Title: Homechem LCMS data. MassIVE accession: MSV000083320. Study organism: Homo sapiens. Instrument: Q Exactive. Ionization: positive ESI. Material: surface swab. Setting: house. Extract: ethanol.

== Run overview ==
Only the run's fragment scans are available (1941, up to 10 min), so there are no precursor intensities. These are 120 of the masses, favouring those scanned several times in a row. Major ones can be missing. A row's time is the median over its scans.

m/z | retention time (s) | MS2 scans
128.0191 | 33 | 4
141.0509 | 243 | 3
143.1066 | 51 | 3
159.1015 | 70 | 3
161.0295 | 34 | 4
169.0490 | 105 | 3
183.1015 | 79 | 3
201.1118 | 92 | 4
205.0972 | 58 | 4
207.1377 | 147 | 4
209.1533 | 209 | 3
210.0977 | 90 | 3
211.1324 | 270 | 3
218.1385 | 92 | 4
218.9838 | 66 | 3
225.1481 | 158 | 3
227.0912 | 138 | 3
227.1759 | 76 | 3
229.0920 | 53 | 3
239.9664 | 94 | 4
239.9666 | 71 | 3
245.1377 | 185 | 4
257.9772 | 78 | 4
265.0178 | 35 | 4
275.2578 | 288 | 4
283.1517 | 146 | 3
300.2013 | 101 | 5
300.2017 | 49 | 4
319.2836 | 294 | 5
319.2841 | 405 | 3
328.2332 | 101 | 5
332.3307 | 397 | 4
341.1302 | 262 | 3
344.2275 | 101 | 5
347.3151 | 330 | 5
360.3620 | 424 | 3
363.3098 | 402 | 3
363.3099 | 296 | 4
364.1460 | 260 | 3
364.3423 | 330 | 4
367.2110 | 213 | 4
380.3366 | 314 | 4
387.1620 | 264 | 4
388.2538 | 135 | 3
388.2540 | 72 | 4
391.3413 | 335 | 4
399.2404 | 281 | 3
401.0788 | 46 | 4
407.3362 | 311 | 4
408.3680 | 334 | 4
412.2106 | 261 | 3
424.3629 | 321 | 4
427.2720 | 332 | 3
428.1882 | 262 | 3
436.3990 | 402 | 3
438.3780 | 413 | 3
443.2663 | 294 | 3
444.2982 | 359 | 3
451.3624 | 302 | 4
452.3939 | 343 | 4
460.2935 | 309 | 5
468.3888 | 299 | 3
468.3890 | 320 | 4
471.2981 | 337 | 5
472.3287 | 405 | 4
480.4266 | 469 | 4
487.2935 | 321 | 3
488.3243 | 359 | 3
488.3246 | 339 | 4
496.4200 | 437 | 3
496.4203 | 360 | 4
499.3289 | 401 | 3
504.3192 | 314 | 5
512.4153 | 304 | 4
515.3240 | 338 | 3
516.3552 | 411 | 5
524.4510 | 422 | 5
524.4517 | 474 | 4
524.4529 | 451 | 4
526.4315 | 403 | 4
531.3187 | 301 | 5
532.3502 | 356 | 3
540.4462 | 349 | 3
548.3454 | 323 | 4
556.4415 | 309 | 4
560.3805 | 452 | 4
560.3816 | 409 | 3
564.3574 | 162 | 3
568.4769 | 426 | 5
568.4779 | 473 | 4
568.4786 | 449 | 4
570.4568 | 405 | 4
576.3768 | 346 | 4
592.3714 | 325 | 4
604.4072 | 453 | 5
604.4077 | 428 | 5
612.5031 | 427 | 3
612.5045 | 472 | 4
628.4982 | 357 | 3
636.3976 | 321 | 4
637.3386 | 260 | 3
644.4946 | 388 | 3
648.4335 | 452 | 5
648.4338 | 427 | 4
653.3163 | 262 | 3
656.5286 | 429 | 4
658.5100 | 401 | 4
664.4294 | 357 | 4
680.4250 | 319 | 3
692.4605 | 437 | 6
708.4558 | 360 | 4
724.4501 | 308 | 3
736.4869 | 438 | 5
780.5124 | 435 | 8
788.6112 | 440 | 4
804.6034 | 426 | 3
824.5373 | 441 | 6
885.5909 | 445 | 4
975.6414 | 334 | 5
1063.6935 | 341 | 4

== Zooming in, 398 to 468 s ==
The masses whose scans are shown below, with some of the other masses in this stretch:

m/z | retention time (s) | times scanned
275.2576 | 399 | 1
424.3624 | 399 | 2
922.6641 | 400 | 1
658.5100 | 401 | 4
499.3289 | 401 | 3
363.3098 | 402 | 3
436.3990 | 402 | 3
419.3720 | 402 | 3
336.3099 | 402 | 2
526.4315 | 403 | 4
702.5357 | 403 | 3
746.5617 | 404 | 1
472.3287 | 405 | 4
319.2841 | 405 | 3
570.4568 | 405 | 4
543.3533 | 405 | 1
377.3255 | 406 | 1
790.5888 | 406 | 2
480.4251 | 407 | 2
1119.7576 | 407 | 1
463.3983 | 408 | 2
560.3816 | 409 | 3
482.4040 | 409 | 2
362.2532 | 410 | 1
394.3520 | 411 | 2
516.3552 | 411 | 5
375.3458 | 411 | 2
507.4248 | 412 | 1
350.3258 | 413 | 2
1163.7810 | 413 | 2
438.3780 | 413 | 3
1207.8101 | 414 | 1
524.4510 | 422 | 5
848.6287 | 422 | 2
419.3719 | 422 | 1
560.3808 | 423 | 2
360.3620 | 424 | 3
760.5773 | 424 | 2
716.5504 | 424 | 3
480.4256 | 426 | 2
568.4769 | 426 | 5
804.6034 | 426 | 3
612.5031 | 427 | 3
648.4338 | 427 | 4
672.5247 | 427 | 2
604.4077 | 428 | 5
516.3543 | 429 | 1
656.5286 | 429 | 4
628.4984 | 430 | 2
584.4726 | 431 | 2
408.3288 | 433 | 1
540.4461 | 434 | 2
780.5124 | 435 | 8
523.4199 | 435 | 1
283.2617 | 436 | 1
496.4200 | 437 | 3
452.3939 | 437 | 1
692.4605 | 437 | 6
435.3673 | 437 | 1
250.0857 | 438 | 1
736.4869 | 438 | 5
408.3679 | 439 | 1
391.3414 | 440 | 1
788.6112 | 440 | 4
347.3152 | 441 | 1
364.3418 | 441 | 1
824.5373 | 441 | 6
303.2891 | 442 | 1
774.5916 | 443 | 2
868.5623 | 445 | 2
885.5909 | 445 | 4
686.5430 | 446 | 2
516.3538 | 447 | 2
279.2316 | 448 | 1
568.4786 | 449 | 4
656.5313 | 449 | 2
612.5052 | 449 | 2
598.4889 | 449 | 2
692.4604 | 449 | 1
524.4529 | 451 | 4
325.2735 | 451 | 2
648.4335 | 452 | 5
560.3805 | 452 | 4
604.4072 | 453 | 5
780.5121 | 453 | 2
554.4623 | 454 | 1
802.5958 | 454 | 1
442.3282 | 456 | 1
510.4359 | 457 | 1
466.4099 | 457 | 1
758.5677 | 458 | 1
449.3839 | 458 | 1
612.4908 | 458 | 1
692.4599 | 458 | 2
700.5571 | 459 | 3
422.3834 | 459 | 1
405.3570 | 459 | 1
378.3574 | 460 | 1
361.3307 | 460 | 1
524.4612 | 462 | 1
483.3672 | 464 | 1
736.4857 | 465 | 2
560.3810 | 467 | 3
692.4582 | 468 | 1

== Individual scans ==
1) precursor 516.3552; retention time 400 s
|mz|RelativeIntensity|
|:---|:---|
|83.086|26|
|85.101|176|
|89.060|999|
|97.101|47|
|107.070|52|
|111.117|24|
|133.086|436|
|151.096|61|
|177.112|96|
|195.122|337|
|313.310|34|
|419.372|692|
[M+NH4]+ of C24H50O8S; a weak lead is CCCCCCCCCCCCCCCCOCCOCCOCCOCCOS(=O)(=O)O or something close to it. Class: Organic sulfuric acids and derivatives.
Peaks:
- m/z 85.101 C6H13+
- m/z 89.060 C4H9O2+
- m/z 97.101 C7H13+
- m/z 107.070 C4H11O3+
- m/z 151.096 C6H15O4+
- m/z 177.112 C8H17O4+
- m/z 195.122 C8H19O5+
- m/z 419.372 C24H51O5+ (H3NO3S lost)

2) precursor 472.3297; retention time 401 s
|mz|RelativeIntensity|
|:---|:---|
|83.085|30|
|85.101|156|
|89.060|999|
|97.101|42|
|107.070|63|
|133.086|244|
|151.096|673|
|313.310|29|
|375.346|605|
[M+NH4]+ of C22H46O7S; a weak lead is 2-[2-(2-hexadecoxyethoxy)ethoxy]ethyl hydrogen sulfate, CCCCCCCCCCCCCCCCOCCOCCOCCOS(=O)(=O)O or something close to it. Class: Organic sulfuric acids and derivatives.
Peaks:
- m/z 85.101 C6H13+
- m/z 89.060 C4H9O2+
- m/z 97.101 C7H13+
- m/z 107.070 C4H11O3+
- m/z 151.096 C6H15O4+
- m/z 375.346 C22H47O4+ (H3NO3S lost)

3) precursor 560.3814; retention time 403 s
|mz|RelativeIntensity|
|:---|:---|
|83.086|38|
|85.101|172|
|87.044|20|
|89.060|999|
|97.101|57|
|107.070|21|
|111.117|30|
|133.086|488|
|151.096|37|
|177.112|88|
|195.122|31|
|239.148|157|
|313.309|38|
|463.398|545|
[M+NH4]+ of C26H54O9S; a weak lead is CCCCCCCCCCCCCCCCOCCOCCOCCOCCOCCOS(=O)(=O)O or something close to it. Class: Organic sulfuric acids and derivatives.
Peaks:
- m/z 85.101 C6H13+
- m/z 89.060 C4H9O2+
- m/z 97.101 C7H13+
- m/z 177.112 C8H17O4+
- m/z 239.148 C10H23O6+
- m/z 463.398 C26H55O6+ (H3NO3S lost)

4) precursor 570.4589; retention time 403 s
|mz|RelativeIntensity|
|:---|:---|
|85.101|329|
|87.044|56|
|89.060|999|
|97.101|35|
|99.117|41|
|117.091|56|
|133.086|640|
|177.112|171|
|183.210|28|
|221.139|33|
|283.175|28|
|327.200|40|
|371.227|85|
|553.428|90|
Level 3: related to the [M+NH4]+ ion of Polidocanol, CCCCCCCCCCCCOCCOCCOCCOCCOCCOCCOCCOCCOCCO, with -CH2O (-30.0106 Da). Formula C29H60O9, [M+NH4]+. The formula is firmer than the structure.
Peaks:
- m/z 85.101 C6H13+
- m/z 87.044 C4H7O2+
- m/z 89.060 C4H9O2+
- m/z 97.101 C7H13+
- m/z 99.117 C7H15+
- m/z 117.091 C6H13O2+
- m/z 177.112 C8H17O4+
- m/z 183.210 C13H27+
- m/z 221.139 C10H21O5+
- m/z 283.175 C12H27O7+
- m/z 327.200 C14H31O8+
- m/z 371.227 C16H35O9+

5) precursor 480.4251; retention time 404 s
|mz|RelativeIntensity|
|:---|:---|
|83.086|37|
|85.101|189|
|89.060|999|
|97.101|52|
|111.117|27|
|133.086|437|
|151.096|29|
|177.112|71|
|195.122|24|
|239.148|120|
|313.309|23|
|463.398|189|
[M+NH4]+ of C26H54O6; a weak lead is 2-[2-[2-[2-(2-hexadecoxyethoxy)ethoxy]ethoxy]ethoxy]ethanol, CCCCCCCCCCCCCCCCOCCOCCOCCOCCOCCO or something close to it.
Peaks:
- m/z 85.101 C6H13+
- m/z 97.101 C7H13+
- m/z 239.148 C10H23O6+
- m/z 463.398 C26H55O6+ (NH3 lost)

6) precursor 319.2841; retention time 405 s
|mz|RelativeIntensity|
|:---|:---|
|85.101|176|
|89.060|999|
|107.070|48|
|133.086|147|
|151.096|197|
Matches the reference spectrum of Triethylene Glycol Monododecyl Ether. Formula C18H38O4, ion [M+H]+, structure CCCCCCCCCCCCOCCOCCOCCO. The spectrum does not place double bonds or branches.
Peaks:
- m/z 85.101 C6H13+
- m/z 107.070 C4H11O3+
- m/z 151.096 C6H15O4+

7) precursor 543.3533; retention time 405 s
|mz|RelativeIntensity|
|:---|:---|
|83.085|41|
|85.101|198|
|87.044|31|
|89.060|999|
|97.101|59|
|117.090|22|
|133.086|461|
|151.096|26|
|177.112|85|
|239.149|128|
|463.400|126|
Comes out with scan 3, and together they fit one molecule, C26H54O9S, as [M+NH4]+ there and [M+H]+ here. Going by this scan only: Fragments with one fitting formula: 97.101 C7H13+, 89.060 C4H9O2+, 85.101 C6H13+. Tentative formulas, best first: C29H51O9+ 0.18. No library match.

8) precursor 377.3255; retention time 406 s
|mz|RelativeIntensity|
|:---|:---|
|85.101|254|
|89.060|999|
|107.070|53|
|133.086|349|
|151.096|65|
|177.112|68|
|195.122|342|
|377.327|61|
Ion formula C21H45O5+; adduct and structure open. Class: Organooxygen compounds.
Peaks:
- m/z 85.101 C6H13+
- m/z 107.070 C4H11O3+
- m/z 151.096 C6H15O4+
- m/z 195.122 C8H19O5+
- m/z 377.327 precursor

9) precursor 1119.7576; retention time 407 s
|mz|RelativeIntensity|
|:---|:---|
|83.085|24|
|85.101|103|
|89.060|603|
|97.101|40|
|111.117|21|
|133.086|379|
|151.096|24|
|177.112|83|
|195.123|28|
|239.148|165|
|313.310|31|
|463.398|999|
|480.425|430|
Fragments with one fitting formula: 89.060 C4H9O2+, 85.101 C6H13+. No confident formula. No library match.

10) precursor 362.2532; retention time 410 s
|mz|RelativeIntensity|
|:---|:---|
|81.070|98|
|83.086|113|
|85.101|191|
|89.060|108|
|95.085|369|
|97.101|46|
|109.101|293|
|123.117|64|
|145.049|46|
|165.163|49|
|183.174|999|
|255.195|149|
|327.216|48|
Ion formula C18H36NO6+; adduct and structure open.
Peaks:
- m/z 81.070 C6H9+
- m/z 83.086 C6H11+
- m/z 85.101 C6H13+
- m/z 89.060 C4H9O2+
- m/z 95.085 C7H11+
- m/z 97.101 C7H13+
- m/z 109.101 C8H13+
- m/z 123.117 C9H15+
- m/z 145.049 C6H9O4+
- m/z 165.163 C12H21+
- m/z 183.174 C12H23O+
- m/z 255.195 C15H27O3+
- m/z 327.216 C18H31O5+ (H2O + NH3 lost)

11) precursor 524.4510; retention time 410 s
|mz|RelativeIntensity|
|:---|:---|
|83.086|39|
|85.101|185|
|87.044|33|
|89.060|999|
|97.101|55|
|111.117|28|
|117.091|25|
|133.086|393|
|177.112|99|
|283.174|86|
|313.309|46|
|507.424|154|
[M+NH4]+ of C28H58O7; a weak lead is CCCCCCCCCCCCCCCCOCCOCCOCCOCCOCCOCCO or something close to it. Class: Organooxygen compounds.
Peaks:
- m/z 85.101 C6H13+
- m/z 97.101 C7H13+
- m/z 283.174 C12H27O7+
- m/z 507.424 C28H59O7+ (NH3 lost)

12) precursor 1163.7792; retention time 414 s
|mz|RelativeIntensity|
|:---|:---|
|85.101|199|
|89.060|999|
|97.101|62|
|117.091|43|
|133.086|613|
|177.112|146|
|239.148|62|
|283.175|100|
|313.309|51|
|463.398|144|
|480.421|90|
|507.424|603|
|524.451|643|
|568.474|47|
Fragments with one fitting formula: 97.101 C7H13+, 89.060 C4H9O2+, 85.101 C6H13+. No confident formula. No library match.

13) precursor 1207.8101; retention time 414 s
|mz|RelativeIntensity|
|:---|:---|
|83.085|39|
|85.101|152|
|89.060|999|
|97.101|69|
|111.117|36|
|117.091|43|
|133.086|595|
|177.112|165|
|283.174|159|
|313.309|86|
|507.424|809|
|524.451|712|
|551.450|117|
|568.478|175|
Fragments with one fitting formula: 97.101 C7H13+, 89.060 C4H9O2+, 85.101 C6H13+. No confident formula. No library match.

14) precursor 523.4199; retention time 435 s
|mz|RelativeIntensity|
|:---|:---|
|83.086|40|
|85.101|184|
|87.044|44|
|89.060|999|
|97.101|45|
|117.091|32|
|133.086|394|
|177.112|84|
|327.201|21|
Ion formula C28H59O8+; adduct and structure open.
Peaks:
- m/z 83.086 C6H11+
- m/z 85.101 C6H13+
- m/z 87.044 C4H7O2+
- m/z 97.101 C7H13+

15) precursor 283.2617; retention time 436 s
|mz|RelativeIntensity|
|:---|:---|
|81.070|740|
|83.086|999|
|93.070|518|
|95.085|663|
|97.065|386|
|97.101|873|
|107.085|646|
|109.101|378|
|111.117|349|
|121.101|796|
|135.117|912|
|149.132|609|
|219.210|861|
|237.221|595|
[M+H]+ of C18H34O2. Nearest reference: FA 18:1; the fit is partial.
Peaks:
- m/z 81.070 C6H9+
- m/z 83.086 C6H11+
- m/z 93.070 C7H9+
- m/z 95.085 C7H11+
- m/z 97.065 C6H9O+
- m/z 97.101 C7H13+
- m/z 107.085 C8H11+
- m/z 109.101 C8H13+
- m/z 111.117 C8H15+
- m/z 121.101 C9H13+
- m/z 135.117 C10H15+
- m/z 149.132 C11H17+
- m/z 219.210 C16H27+

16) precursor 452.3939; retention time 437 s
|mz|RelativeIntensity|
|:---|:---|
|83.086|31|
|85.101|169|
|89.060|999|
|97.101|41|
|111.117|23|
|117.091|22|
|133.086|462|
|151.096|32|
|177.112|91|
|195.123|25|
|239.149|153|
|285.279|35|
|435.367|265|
[M+NH4]+ of C24H50O6; a weak lead is CCCCCCCCCCCCCCOCCOCCOCCOCCOCCO or something close to it. Class: Organooxygen compounds.
Peaks:
- m/z 85.101 C6H13+
- m/z 97.101 C7H13+
- m/z 239.149 C10H23O6+
- m/z 435.367 C24H51O6+ (NH3 lost)

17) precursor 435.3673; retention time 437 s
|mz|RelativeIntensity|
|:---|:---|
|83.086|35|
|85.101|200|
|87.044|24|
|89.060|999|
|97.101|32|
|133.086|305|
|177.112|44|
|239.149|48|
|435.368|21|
Comes out with scan 16, and the two masses fit one molecule, C24H50O6, as [M+NH4]+ there and [M+H]+ here. That would make the ion C24H51O6+.
Peaks:
- m/z 85.101 C6H13+
- m/z 239.149 C10H23O6+
- m/z 435.368 precursor

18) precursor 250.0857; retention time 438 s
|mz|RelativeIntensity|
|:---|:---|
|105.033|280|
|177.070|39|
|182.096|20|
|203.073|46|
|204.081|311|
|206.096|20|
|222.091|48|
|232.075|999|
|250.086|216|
Ion formula C16H12NO2+; adduct and structure open.
Peaks:
- m/z 105.033 C7H5O+
- m/z 204.081 C15H10N+ (CH2O2 lost)
- m/z 222.091 C15H12NO+ (CO lost)
- m/z 232.075 C16H10NO+ (H2O lost)
- m/z 250.086 precursor

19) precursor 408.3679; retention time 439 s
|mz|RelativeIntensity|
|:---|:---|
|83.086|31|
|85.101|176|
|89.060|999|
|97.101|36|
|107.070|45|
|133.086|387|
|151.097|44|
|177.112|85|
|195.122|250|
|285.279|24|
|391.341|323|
[M+NH4]+ of C22H46O5; a weak lead is 2-[2-[2-(2-tetradecoxyethoxy)ethoxy]ethoxy]ethanol, CCCCCCCCCCCCCCOCCOCCOCCOCCO or something close to it. Class: Organooxygen compounds.
Peaks:
- m/z 85.101 C6H13+
- m/z 107.070 C4H11O3+
- m/z 151.097 C6H15O4+
- m/z 195.122 C8H19O5+
- m/z 391.341 C22H47O5+ (NH3 lost)

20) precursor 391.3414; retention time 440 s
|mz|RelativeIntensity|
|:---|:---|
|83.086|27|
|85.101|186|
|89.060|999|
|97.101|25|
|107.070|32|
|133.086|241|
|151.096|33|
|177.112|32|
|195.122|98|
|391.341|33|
Elutes with scan 19, and the two masses fit one molecule, C22H46O5, as [M+NH4]+ there and [M+H]+ here. So this ion is probably C22H47O5+.
Peaks:
- m/z 85.101 C6H13+
- m/z 195.122 C8H19O5+
- m/z 391.341 precursor

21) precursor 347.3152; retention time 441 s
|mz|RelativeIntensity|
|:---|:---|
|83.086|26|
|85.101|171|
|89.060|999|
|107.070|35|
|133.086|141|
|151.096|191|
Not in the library, but it fragments like Triethylene Glycol Monododecyl Ether (CCCCCCCCCCCCOCCOCCOCCO) offset by +28.0313 = +C2H4. Formula C20H42O4, [M+H]+. Suggests C2H4 more (chain two carbons longer, or two methyls). The formula is firmer than the structure.
Peaks:
- m/z 85.101 C6H13+
- m/z 107.070 C4H11O3+
- m/z 151.096 C6H15O4+

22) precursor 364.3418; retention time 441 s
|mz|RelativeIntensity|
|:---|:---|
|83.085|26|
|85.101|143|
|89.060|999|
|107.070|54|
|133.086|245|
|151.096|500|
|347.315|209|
Comes out with scan 21, and together they fit one molecule, C20H42O4, as [M+H]+ there and [M+NH4]+ here. [M+NH4]+ of C20H42O4; a weak lead is 2-[2-(2-tetradecoxyethoxy)ethoxy]ethanol, CCCCCCCCCCCCCCOCCOCCOCCO or something close to it. Class: Organooxygen compounds.
Peaks:
- m/z 85.101 C6H13+
- m/z 107.070 C4H11O3+
- m/z 151.096 C6H15O4+
- m/z 347.315 C20H43O4+ (NH3 lost)

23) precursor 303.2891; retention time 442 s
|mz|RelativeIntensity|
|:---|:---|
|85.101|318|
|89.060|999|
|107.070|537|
Likely formula C18H38O3 ([M+H]+, ion C18H39O3+).
Chance of each structure for C18H38O3 [M+H]+:
- 2-(2-tetradecoxyethoxy)ethanol, CCCCCCCCCCCCCCOCCOCCO (0.35)
- something else (0.65)
Peaks:
- m/z 85.101 C6H13+
- m/z 107.070 C4H11O3+

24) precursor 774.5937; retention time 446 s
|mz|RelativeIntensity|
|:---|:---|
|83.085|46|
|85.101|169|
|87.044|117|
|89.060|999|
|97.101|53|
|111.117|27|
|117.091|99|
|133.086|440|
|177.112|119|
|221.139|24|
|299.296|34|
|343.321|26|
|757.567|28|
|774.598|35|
Likely formula C39H80O13 ([M+NH4]+, ion C39H84NO13+).
Chance of each structure for C39H80O13 [M+NH4]+:
- CCCCCCCCCCCCCCCOCCOCCOCCOCCOCCOCCOCCOCCOCCOCCOCCOCCO (0.49)
- something else (0.51)
Peaks:
- m/z 83.085 C6H11+
- m/z 85.101 C6H13+
- m/z 87.044 C4H7O2+
- m/z 89.060 C4H9O2+
- m/z 97.101 C7H13+
- m/z 117.091 C6H13O2+
- m/z 177.112 C8H17O4+
- m/z 774.598 precursor

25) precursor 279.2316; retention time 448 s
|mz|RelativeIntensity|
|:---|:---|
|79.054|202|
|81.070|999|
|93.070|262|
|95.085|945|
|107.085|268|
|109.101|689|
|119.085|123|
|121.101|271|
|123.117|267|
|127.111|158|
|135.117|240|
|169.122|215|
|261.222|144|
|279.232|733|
Ion formula C18H31O2+; adduct and structure open.
Peaks:
- m/z 79.054 C6H7+
- m/z 81.070 C6H9+
- m/z 93.070 C7H9+
- m/z 95.085 C7H11+
- m/z 107.085 C8H11+
- m/z 109.101 C8H13+
- m/z 119.085 C9H11+
- m/z 121.101 C9H13+
- m/z 123.117 C9H15+
- m/z 127.111 C8H15O+
- m/z 135.117 C10H15+
- m/z 169.122 C10H17O2+
- m/z 261.222 C18H29O+ (H2O lost)
- m/z 279.232 precursor

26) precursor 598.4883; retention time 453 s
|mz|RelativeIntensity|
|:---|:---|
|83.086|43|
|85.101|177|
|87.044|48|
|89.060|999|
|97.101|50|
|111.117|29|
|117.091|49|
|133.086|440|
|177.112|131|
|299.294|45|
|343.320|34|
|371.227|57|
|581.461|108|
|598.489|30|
[M+NH4]+ of C31H64O9; a weak lead is CCCCCCCCCCCCCCCOCCOCCOCCOCCOCCOCCOCCOCCO or something close to it.
Peaks:
- m/z 83.086 C6H11+
- m/z 85.101 C6H13+
- m/z 87.044 C4H7O2+
- m/z 97.101 C7H13+
- m/z 117.091 C6H13O2+
- m/z 299.294 C19H39O2+
- m/z 371.227 C16H35O9+
- m/z 581.461 C31H65O9+ (NH3 lost)
- m/z 598.489 precursor

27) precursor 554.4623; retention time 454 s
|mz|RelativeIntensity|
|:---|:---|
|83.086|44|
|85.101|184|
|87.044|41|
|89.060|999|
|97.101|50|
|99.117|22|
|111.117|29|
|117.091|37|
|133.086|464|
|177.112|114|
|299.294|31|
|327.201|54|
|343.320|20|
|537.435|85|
Likely formula C29H60O8 ([M+NH4]+, ion C29H64NO8+). Class: Organooxygen compounds.
Chance of each structure for C29H60O8 [M+NH4]+:
- CCCCCCCCCCCCCCCOCCOCCOCCOCCOCCOCCOCCO (0.48)
- something else (0.52)
Peaks:
- m/z 83.086 C6H11+
- m/z 85.101 C6H13+
- m/z 87.044 C4H7O2+
- m/z 97.101 C7H13+
- m/z 327.201 C14H31O8+
- m/z 537.435 C29H61O8+ (NH3 lost)

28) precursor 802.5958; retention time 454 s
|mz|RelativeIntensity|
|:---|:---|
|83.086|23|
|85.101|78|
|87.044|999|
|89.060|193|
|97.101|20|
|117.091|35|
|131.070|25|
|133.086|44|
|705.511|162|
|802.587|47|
Fragments with one fitting formula: 89.060 C4H9O2+, 87.044 C4H7O2+, 85.101 C6H13+. No confident formula. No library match.

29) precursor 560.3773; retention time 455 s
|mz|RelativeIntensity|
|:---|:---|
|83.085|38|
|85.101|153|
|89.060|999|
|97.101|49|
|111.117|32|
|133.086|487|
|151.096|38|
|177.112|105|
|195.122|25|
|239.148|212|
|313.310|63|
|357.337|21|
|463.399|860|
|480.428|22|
Tentative composition C29H54NO9+. The call may need more than this one scan.
Chance of each structure for C29H50O9 [M+NH4]+:
- CCCCCCCCCc1ccc(OCCOCCOCCOCCOCCOCCOCC(=O)O)cc1 (0.14)
- CCC(C)CCC(CC)c1ccc(OCCOCCOCCOCCOCCOCCOCC(=O)O)cc1 (0.05)
- something else (0.81)
Peaks:
- m/z 85.101 C6H13+
- m/z 89.060 C4H9O2+
- m/z 97.101 C7H13+
- m/z 177.112 C8H17O4+
- m/z 239.148 C10H23O6+
- m/z 313.310 C20H41O2+

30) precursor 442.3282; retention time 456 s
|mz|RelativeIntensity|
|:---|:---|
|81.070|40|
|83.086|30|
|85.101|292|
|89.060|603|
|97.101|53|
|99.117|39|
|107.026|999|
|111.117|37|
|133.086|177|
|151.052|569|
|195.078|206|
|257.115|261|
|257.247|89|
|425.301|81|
Tentative formulas, best first: C21H49NO6P+ 0.79. If C21H49NO6P+: assigned product ions: 257.247 C16H33O2+, 257.115 C9H22O6P+, 195.078 C7H16O4P+, 151.052 C5H12O3P+, 97.101 C7H13+, 85.101 C6H13+. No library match.

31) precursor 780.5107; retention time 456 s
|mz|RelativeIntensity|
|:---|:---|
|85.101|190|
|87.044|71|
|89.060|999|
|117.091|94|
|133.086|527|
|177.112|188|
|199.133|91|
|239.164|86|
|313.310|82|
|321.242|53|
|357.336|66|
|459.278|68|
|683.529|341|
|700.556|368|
Likely formula C36H74O14S ([M+NH4]+, ion C36H78NO14S+).
Chance of each structure for C36H74O14S [M+NH4]+:
- CCCCCCCCCCCCCCCCOCCOCCOCCOCCOCCOCCOCCOCCOCCOCCOS(=O)(=O)O (0.49)
- something else (0.51)
Peaks:
- m/z 85.101 C6H13+
- m/z 87.044 C4H7O2+
- m/z 89.060 C4H9O2+
- m/z 117.091 C6H13O2+
- m/z 177.112 C8H17O4+
- m/z 199.133 C11H19O3+
- m/z 239.164 C14H23O3+
- m/z 313.310 C20H41O2+
- m/z 321.242 C20H33O3+
- m/z 357.336 C22H45O3+
- m/z 683.529 C36H75O11+ (H3NO3S lost)

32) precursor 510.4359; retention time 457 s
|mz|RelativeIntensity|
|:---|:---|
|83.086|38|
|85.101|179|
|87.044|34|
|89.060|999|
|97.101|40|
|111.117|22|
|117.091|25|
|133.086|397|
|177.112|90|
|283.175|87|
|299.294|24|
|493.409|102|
[M+NH4]+ of C27H56O7; a weak lead is CCCCCCCCCCCCCCCOCCOCCOCCOCCOCCOCCO or something close to it. Class: Organooxygen compounds.
Peaks:
- m/z 85.101 C6H13+
- m/z 283.175 C12H27O7+
- m/z 493.409 C27H57O7+ (NH3 lost)

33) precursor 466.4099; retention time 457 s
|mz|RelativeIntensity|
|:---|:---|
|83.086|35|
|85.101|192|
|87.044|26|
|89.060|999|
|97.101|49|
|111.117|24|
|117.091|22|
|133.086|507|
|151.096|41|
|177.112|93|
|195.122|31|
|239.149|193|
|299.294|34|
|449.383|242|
[M+NH4]+ of C25H52O6; a weak lead is CCCCCCCCCCCCCCCOCCOCCOCCOCCOCCO or something close to it. Class: Organooxygen compounds.
Peaks:
- m/z 85.101 C6H13+
- m/z 97.101 C7H13+
- m/z 151.096 C6H15O4+
- m/z 239.149 C10H23O6+
- m/z 449.383 C25H53O6+ (NH3 lost)

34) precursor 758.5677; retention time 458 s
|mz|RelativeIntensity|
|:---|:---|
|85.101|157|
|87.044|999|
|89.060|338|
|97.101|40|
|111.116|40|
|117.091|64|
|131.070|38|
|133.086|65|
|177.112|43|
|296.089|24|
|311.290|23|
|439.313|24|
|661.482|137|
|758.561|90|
Tentative formulas, best first: C42H81NO8P+ 0.87. The first would be C42H80NO8P as [M+H]+. If C42H81NO8P+: peaks explained: 117.091 C6H13O2+, 111.116 C8H15+, 87.044 C4H7O2+, 85.101 C6H13+. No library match.

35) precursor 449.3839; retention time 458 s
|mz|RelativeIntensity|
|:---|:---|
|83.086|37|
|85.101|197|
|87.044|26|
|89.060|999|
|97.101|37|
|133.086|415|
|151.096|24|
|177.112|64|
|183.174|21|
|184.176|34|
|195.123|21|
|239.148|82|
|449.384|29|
Appears at about the same time as scan 33, and the two masses fit one molecule, C25H52O6, as [M+NH4]+ there and [M+H]+ here. The ion is then C25H53O6+.
Peaks:
- m/z 85.101 C6H13+
- m/z 239.148 C10H23O6+
- m/z 449.384 precursor

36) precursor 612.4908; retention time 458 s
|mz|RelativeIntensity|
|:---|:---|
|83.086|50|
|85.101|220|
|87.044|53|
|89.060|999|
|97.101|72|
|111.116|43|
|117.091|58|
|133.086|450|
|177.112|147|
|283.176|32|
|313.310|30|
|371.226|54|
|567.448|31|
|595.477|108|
Fragments with one fitting formula: 117.091 C6H13O2+, 97.101 C7H13+, 89.060 C4H9O2+, 87.044 C4H7O2+, 85.101 C6H13+. No confident formula. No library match.

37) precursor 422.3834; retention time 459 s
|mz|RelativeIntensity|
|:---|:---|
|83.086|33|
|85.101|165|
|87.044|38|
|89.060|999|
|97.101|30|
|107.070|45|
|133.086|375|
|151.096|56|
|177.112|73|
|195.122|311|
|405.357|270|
[M+NH4]+ of C23H48O5; a weak lead is 2-[2-[2-(2-pentadecoxyethoxy)ethoxy]ethoxy]ethanol, CCCCCCCCCCCCCCCOCCOCCOCCOCCO or something close to it.
Peaks:
- m/z 85.101 C6H13+
- m/z 107.070 C4H11O3+
- m/z 151.096 C6H15O4+
- m/z 195.122 C8H19O5+
- m/z 405.357 C23H49O5+ (NH3 lost)

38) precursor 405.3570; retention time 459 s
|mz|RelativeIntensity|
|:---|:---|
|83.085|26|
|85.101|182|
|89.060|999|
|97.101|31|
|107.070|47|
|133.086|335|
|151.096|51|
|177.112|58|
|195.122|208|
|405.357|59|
Elutes with scan 37, and the two masses fit one molecule, C23H48O5, as [M+NH4]+ there and [M+H]+ here. The ion is then C23H49O5+.
Peaks:
- m/z 85.101 C6H13+
- m/z 107.070 C4H11O3+
- m/z 151.096 C6H15O4+
- m/z 195.122 C8H19O5+
- m/z 405.357 precursor

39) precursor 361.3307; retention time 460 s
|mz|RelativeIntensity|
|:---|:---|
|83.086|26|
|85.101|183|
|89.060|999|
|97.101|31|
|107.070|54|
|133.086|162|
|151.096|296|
Likely 2-[2-(2-pentadecoxyethoxy)ethoxy]ethanol, CCCCCCCCCCCCCCCOCCOCCOCCO or a close isomer (C21H44O4, [M+H]+).
Peaks:
- m/z 85.101 C6H13+
- m/z 107.070 C4H11O3+
- m/z 151.096 C6H15O4+

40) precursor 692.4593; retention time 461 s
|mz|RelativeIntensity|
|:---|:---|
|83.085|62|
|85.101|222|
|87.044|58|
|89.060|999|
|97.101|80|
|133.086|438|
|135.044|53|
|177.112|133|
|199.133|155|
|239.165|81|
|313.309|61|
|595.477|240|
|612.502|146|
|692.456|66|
Mass differences fit SO3 to 612.502. Fragments with one fitting formula: 97.101 C7H13+, 89.060 C4H9O2+, 87.044 C4H7O2+, 85.101 C6H13+, 83.085 C6H11+. No confident formula. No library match.

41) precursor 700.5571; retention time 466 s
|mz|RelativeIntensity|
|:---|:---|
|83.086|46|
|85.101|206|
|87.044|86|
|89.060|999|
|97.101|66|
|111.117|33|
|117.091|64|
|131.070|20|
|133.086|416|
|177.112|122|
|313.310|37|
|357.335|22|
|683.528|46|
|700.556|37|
[M+NH4]+ of C36H74O11; a weak lead is CCCCCCCCCCCCCCCCOCCOCCOCCOCCOCCOCCOCCOCCOCCOCCO or something close to it. Class: Organooxygen compounds.
Peaks:
- m/z 83.086 C6H11+
- m/z 85.101 C6H13+
- m/z 87.044 C4H7O2+
- m/z 89.060 C4H9O2+
- m/z 97.101 C7H13+
- m/z 117.091 C6H13O2+
- m/z 177.112 C8H17O4+
- m/z 683.528 C36H75O11+ (NH3 lost)
- m/z 700.556 precursor

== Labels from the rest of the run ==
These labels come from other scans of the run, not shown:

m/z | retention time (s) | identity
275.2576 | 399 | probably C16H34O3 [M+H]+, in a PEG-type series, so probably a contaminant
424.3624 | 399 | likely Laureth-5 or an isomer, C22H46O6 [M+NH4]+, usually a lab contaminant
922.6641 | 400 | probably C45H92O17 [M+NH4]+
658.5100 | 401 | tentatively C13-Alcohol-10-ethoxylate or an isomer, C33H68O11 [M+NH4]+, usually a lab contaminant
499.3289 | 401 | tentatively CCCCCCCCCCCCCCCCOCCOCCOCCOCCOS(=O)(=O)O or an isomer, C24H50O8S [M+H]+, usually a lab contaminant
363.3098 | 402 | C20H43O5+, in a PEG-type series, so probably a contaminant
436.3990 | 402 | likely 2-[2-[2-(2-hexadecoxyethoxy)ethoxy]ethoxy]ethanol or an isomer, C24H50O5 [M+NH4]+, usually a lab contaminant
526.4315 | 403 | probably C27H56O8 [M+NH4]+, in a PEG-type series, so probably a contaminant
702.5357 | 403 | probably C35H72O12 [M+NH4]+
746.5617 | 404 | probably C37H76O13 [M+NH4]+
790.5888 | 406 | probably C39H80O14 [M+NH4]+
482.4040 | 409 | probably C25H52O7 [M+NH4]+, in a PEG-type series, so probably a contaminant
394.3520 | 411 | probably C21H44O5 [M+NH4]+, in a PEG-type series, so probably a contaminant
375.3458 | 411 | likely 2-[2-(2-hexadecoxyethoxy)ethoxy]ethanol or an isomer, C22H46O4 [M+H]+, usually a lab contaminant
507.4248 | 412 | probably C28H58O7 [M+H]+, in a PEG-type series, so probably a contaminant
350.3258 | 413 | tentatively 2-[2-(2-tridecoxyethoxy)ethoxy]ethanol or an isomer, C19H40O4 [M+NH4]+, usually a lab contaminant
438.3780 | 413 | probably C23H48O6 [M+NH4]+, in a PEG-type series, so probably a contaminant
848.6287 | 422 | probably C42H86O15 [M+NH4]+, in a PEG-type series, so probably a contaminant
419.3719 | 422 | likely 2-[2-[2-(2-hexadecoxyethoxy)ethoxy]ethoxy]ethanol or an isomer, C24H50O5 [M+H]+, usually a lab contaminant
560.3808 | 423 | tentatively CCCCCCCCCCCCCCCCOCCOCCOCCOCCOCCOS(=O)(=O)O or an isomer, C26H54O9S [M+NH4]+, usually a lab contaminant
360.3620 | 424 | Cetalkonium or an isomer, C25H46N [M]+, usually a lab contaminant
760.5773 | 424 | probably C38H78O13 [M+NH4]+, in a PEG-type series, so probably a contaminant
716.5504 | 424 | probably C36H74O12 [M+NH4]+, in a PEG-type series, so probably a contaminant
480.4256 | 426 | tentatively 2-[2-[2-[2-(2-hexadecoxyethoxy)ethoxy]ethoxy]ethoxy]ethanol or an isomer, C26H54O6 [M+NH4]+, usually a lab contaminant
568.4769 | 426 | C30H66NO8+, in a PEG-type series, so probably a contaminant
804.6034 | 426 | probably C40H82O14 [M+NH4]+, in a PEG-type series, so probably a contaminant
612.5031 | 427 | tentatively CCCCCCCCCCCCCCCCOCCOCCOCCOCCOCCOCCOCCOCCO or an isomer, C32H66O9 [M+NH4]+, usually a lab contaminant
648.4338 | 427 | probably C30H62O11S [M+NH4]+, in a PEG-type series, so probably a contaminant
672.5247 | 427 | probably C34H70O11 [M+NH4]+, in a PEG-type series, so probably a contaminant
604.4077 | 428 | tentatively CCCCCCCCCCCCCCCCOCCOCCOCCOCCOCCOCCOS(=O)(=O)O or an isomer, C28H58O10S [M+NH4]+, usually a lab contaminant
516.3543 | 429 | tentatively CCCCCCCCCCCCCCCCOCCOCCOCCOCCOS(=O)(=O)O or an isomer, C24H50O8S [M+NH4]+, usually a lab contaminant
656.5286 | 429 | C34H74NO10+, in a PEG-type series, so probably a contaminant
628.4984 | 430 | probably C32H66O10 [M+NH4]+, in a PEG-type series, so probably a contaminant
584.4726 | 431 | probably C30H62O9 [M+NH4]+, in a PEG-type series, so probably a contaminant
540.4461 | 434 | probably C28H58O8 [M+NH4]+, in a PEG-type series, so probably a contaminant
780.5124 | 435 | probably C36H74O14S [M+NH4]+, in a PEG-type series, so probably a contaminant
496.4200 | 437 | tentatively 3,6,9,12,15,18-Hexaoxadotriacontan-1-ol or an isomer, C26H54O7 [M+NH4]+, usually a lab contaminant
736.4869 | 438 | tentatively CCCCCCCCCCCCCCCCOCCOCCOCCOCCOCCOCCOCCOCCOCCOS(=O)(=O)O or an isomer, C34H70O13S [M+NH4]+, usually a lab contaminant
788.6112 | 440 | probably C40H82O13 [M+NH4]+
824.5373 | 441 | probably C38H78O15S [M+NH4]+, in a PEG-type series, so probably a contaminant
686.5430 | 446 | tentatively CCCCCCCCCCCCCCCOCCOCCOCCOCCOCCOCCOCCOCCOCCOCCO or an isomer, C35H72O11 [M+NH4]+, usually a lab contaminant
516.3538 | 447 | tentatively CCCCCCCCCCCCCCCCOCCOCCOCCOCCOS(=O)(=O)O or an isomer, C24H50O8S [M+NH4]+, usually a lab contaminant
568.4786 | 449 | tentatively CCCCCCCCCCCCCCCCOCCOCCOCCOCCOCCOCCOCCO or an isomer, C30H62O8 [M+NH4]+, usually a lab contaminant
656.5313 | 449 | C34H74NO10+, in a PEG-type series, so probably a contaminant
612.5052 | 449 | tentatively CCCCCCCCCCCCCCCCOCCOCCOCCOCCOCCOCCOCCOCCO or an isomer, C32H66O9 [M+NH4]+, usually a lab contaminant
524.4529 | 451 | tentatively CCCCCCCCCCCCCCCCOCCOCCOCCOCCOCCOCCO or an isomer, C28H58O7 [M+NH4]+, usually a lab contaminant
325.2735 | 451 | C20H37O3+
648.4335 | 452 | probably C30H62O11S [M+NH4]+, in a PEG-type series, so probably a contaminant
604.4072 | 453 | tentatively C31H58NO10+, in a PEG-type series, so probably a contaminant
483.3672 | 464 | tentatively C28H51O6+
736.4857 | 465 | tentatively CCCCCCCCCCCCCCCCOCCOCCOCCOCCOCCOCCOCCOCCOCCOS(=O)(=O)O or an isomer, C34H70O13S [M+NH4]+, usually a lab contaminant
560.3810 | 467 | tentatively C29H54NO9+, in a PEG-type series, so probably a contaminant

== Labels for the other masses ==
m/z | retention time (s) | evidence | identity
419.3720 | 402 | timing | probably [M+H]+ of the molecule that gives 436.3990 (C24H50O5), usually a lab contaminant
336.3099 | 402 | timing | probably [M+NH4]+ of the molecule that gives 319.2841 (putatively Triethylene Glycol Monododecyl Ether or an isomer), usually a lab contaminant
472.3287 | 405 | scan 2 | tentatively 2-[2-(2-hexadecoxyethoxy)ethoxy]ethyl hydrogen sulfate or an isomer, C22H46O7S [M+NH4]+, usually a lab contaminant
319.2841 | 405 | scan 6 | putatively Triethylene Glycol Monododecyl Ether or an isomer, C18H38O4 [M+H]+, usually a lab contaminant
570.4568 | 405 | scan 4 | probably C29H60O9 [M+NH4]+, in a PEG-type series, so probably a contaminant
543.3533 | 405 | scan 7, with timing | probably [M+H]+ of the molecule that gives 560.3816 (tentatively CCCCCCCCCCCCCCCCOCCOCCOCCOCCOCCOS(=O)(=O)O or an isomer), usually a lab contaminant
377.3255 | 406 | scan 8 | C21H45O5+
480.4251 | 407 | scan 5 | tentatively 2-[2-[2-[2-(2-hexadecoxyethoxy)ethoxy]ethoxy]ethoxy]ethanol or an isomer, C26H54O6 [M+NH4]+, usually a lab contaminant
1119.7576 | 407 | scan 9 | unknown
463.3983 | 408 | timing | probably [M+H]+ of the molecule that gives 480.4251 (C26H54O6), usually a lab contaminant
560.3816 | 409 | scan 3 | tentatively CCCCCCCCCCCCCCCCOCCOCCOCCOCCOCCOS(=O)(=O)O or an isomer, C26H54O9S [M+NH4]+, usually a lab contaminant
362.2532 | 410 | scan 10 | C18H36NO6+
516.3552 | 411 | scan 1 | tentatively CCCCCCCCCCCCCCCCOCCOCCOCCOCCOS(=O)(=O)O or an isomer, C24H50O8S [M+NH4]+, usually a lab contaminant
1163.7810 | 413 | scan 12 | unknown
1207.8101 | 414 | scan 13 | unknown
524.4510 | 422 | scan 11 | tentatively CCCCCCCCCCCCCCCCOCCOCCOCCOCCOCCOCCO or an isomer, C28H58O7 [M+NH4]+, usually a lab contaminant
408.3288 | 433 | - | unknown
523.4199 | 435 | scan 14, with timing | probably [M+H]+ of the molecule that gives 540.4461 (C28H58O8), in a PEG-type series, so probably a contaminant
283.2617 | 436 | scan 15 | tentatively FA 18:1 or an isomer, C18H34O2 [M+H]+
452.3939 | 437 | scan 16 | tentatively CCCCCCCCCCCCCCOCCOCCOCCOCCOCCO or an isomer, C24H50O6 [M+NH4]+, usually a lab contaminant
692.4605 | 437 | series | probably a PEG-type polymer or detergent, in a series 44.026 Da apart in neutral mass
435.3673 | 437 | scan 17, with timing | probably [M+H]+ of the molecule that gives 452.3939 (tentatively CCCCCCCCCCCCCCOCCOCCOCCOCCOCCO or an isomer), usually a lab contaminant
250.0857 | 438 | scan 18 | C16H12NO2+
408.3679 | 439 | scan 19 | tentatively 2-[2-[2-(2-tetradecoxyethoxy)ethoxy]ethoxy]ethanol or an isomer, C22H46O5 [M+NH4]+, usually a lab contaminant
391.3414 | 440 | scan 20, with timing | probably [M+H]+ of the molecule that gives 408.3679 (C22H46O5), usually a lab contaminant
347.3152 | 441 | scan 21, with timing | probably [M+H]+ of the molecule that gives 364.3418 (tentatively 2-[2-(2-tetradecoxyethoxy)ethoxy]ethanol or an isomer), usually a lab contaminant
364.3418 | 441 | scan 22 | tentatively 2-[2-(2-tetradecoxyethoxy)ethoxy]ethanol or an isomer, C20H42O4 [M+NH4]+, usually a lab contaminant
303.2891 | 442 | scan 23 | probably C18H38O3 [M+H]+, in a PEG-type series, so probably a contaminant
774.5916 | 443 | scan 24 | probably C39H80O13 [M+NH4]+, in a PEG-type series, so probably a contaminant
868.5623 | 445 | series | probably a PEG-type polymer or detergent, in a series 44.026 Da apart in neutral mass
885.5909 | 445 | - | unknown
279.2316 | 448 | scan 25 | C18H31O2+
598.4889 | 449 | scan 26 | tentatively CCCCCCCCCCCCCCCOCCOCCOCCOCCOCCOCCOCCOCCO or an isomer, C31H64O9 [M+NH4]+, usually a lab contaminant
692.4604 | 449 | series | probably a PEG-type polymer or detergent, in a series 44.026 Da apart in neutral mass
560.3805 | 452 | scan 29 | tentatively C29H54NO9+, in a PEG-type series, so probably a contaminant
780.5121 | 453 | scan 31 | probably C36H74O14S [M+NH4]+, in a PEG-type series, so probably a contaminant
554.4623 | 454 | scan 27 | probably C29H60O8 [M+NH4]+, in a PEG-type series, so probably a contaminant
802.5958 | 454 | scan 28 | unknown
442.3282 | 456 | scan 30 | unknown
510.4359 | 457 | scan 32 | tentatively CCCCCCCCCCCCCCCOCCOCCOCCOCCOCCOCCO or an isomer, C27H56O7 [M+NH4]+, usually a lab contaminant
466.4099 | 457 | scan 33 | tentatively CCCCCCCCCCCCCCCOCCOCCOCCOCCOCCO or an isomer, C25H52O6 [M+NH4]+, usually a lab contaminant
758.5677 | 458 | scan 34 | unknown
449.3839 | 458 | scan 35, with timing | probably [M+H]+ of the molecule that gives 466.4099 (tentatively CCCCCCCCCCCCCCCOCCOCCOCCOCCOCCO or an isomer), usually a lab contaminant
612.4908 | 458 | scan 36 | unknown
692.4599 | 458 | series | probably a PEG-type polymer or detergent, in a series 44.026 Da apart in neutral mass
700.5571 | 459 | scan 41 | tentatively CCCCCCCCCCCCCCCCOCCOCCOCCOCCOCCOCCOCCOCCOCCOCCO or an isomer, C36H74O11 [M+NH4]+, usually a lab contaminant
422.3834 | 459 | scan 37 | tentatively 2-[2-[2-(2-pentadecoxyethoxy)ethoxy]ethoxy]ethanol or an isomer, C23H48O5 [M+NH4]+, usually a lab contaminant
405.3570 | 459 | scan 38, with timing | probably [M+H]+ of the molecule that gives 422.3834 (C23H48O5), usually a lab contaminant
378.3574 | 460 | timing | probably [M+NH4]+ of the molecule that gives 361.3307 (likely 2-[2-(2-pentadecoxyethoxy)ethoxy]ethanol or an isomer), usually a lab contaminant
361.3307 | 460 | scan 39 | likely 2-[2-(2-pentadecoxyethoxy)ethoxy]ethanol or an isomer, C21H44O4 [M+H]+, usually a lab contaminant
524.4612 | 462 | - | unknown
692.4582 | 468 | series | probably a PEG-type polymer or detergent, in a series 44.026 Da apart in neutral mass

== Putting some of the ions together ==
- At 402 s, 2 masses probably come from one molecule, likely 2-[2-[2-(2-hexadecoxyethoxy)ethoxy]ethoxy]ethanol or an isomer (C24H50O5), usually a lab contaminant: 436.3990 [M+NH4]+ and 419.3720 [M+H]+.
- At 405 s, 2 masses probably come from one molecule, putatively Triethylene Glycol Monododecyl Ether or an isomer (C18H38O4), usually a lab contaminant: 319.2841 [M+H]+ and 336.3099 [M+NH4]+.
- At 407 s, 2 masses probably come from one molecule, tentatively 2-[2-[2-[2-(2-hexadecoxyethoxy)ethoxy]ethoxy]ethoxy]ethanol or an isomer (C26H54O6), usually a lab contaminant: 480.4251 [M+NH4]+ and 463.3983 [M+H]+.
- At 409 s, 2 masses probably come from one molecule, tentatively CCCCCCCCCCCCCCCCOCCOCCOCCOCCOCCOS(=O)(=O)O or an isomer (C26H54O9S), usually a lab contaminant: 560.3816 [M+NH4]+ and 543.3533 [M+H]+.
- At 434 s, 2 masses probably come from one molecule, C28H58O8, in a PEG-type series, so probably a contaminant: 540.4461 [M+NH4]+ and 523.4199 [M+H]+.
- At 437 s, 2 masses probably come from one molecule, tentatively CCCCCCCCCCCCCCOCCOCCOCCOCCOCCO or an isomer (C24H50O6), usually a lab contaminant: 452.3939 [M+NH4]+ and 435.3673 [M+H]+.
- At 439 s, 2 masses probably come from one molecule, tentatively 2-[2-[2-(2-tetradecoxyethoxy)ethoxy]ethoxy]ethanol or an isomer (C22H46O5), usually a lab contaminant: 408.3679 [M+NH4]+ and 391.3414 [M+H]+.
- At 441 s, 2 masses probably come from one molecule, tentatively 2-[2-(2-tetradecoxyethoxy)ethoxy]ethanol or an isomer (C20H42O4), usually a lab contaminant: 364.3418 [M+NH4]+ and 347.3152 [M+H]+.
- At 457 s, 2 masses probably come from one molecule, tentatively CCCCCCCCCCCCCCCOCCOCCOCCOCCOCCO or an isomer (C25H52O6), usually a lab contaminant: 466.4099 [M+NH4]+ and 449.3839 [M+H]+.
- At 459 s, 2 masses probably come from one molecule, tentatively 2-[2-[2-(2-pentadecoxyethoxy)ethoxy]ethoxy]ethanol or an isomer (C23H48O5), usually a lab contaminant: 422.3834 [M+NH4]+ and 405.3570 [M+H]+.
- At 460 s, 2 masses probably come from one molecule, likely 2-[2-(2-pentadecoxyethoxy)ethoxy]ethanol or an isomer (C21H44O4), usually a lab contaminant: 361.3307 [M+H]+ and 378.3574 [M+NH4]+.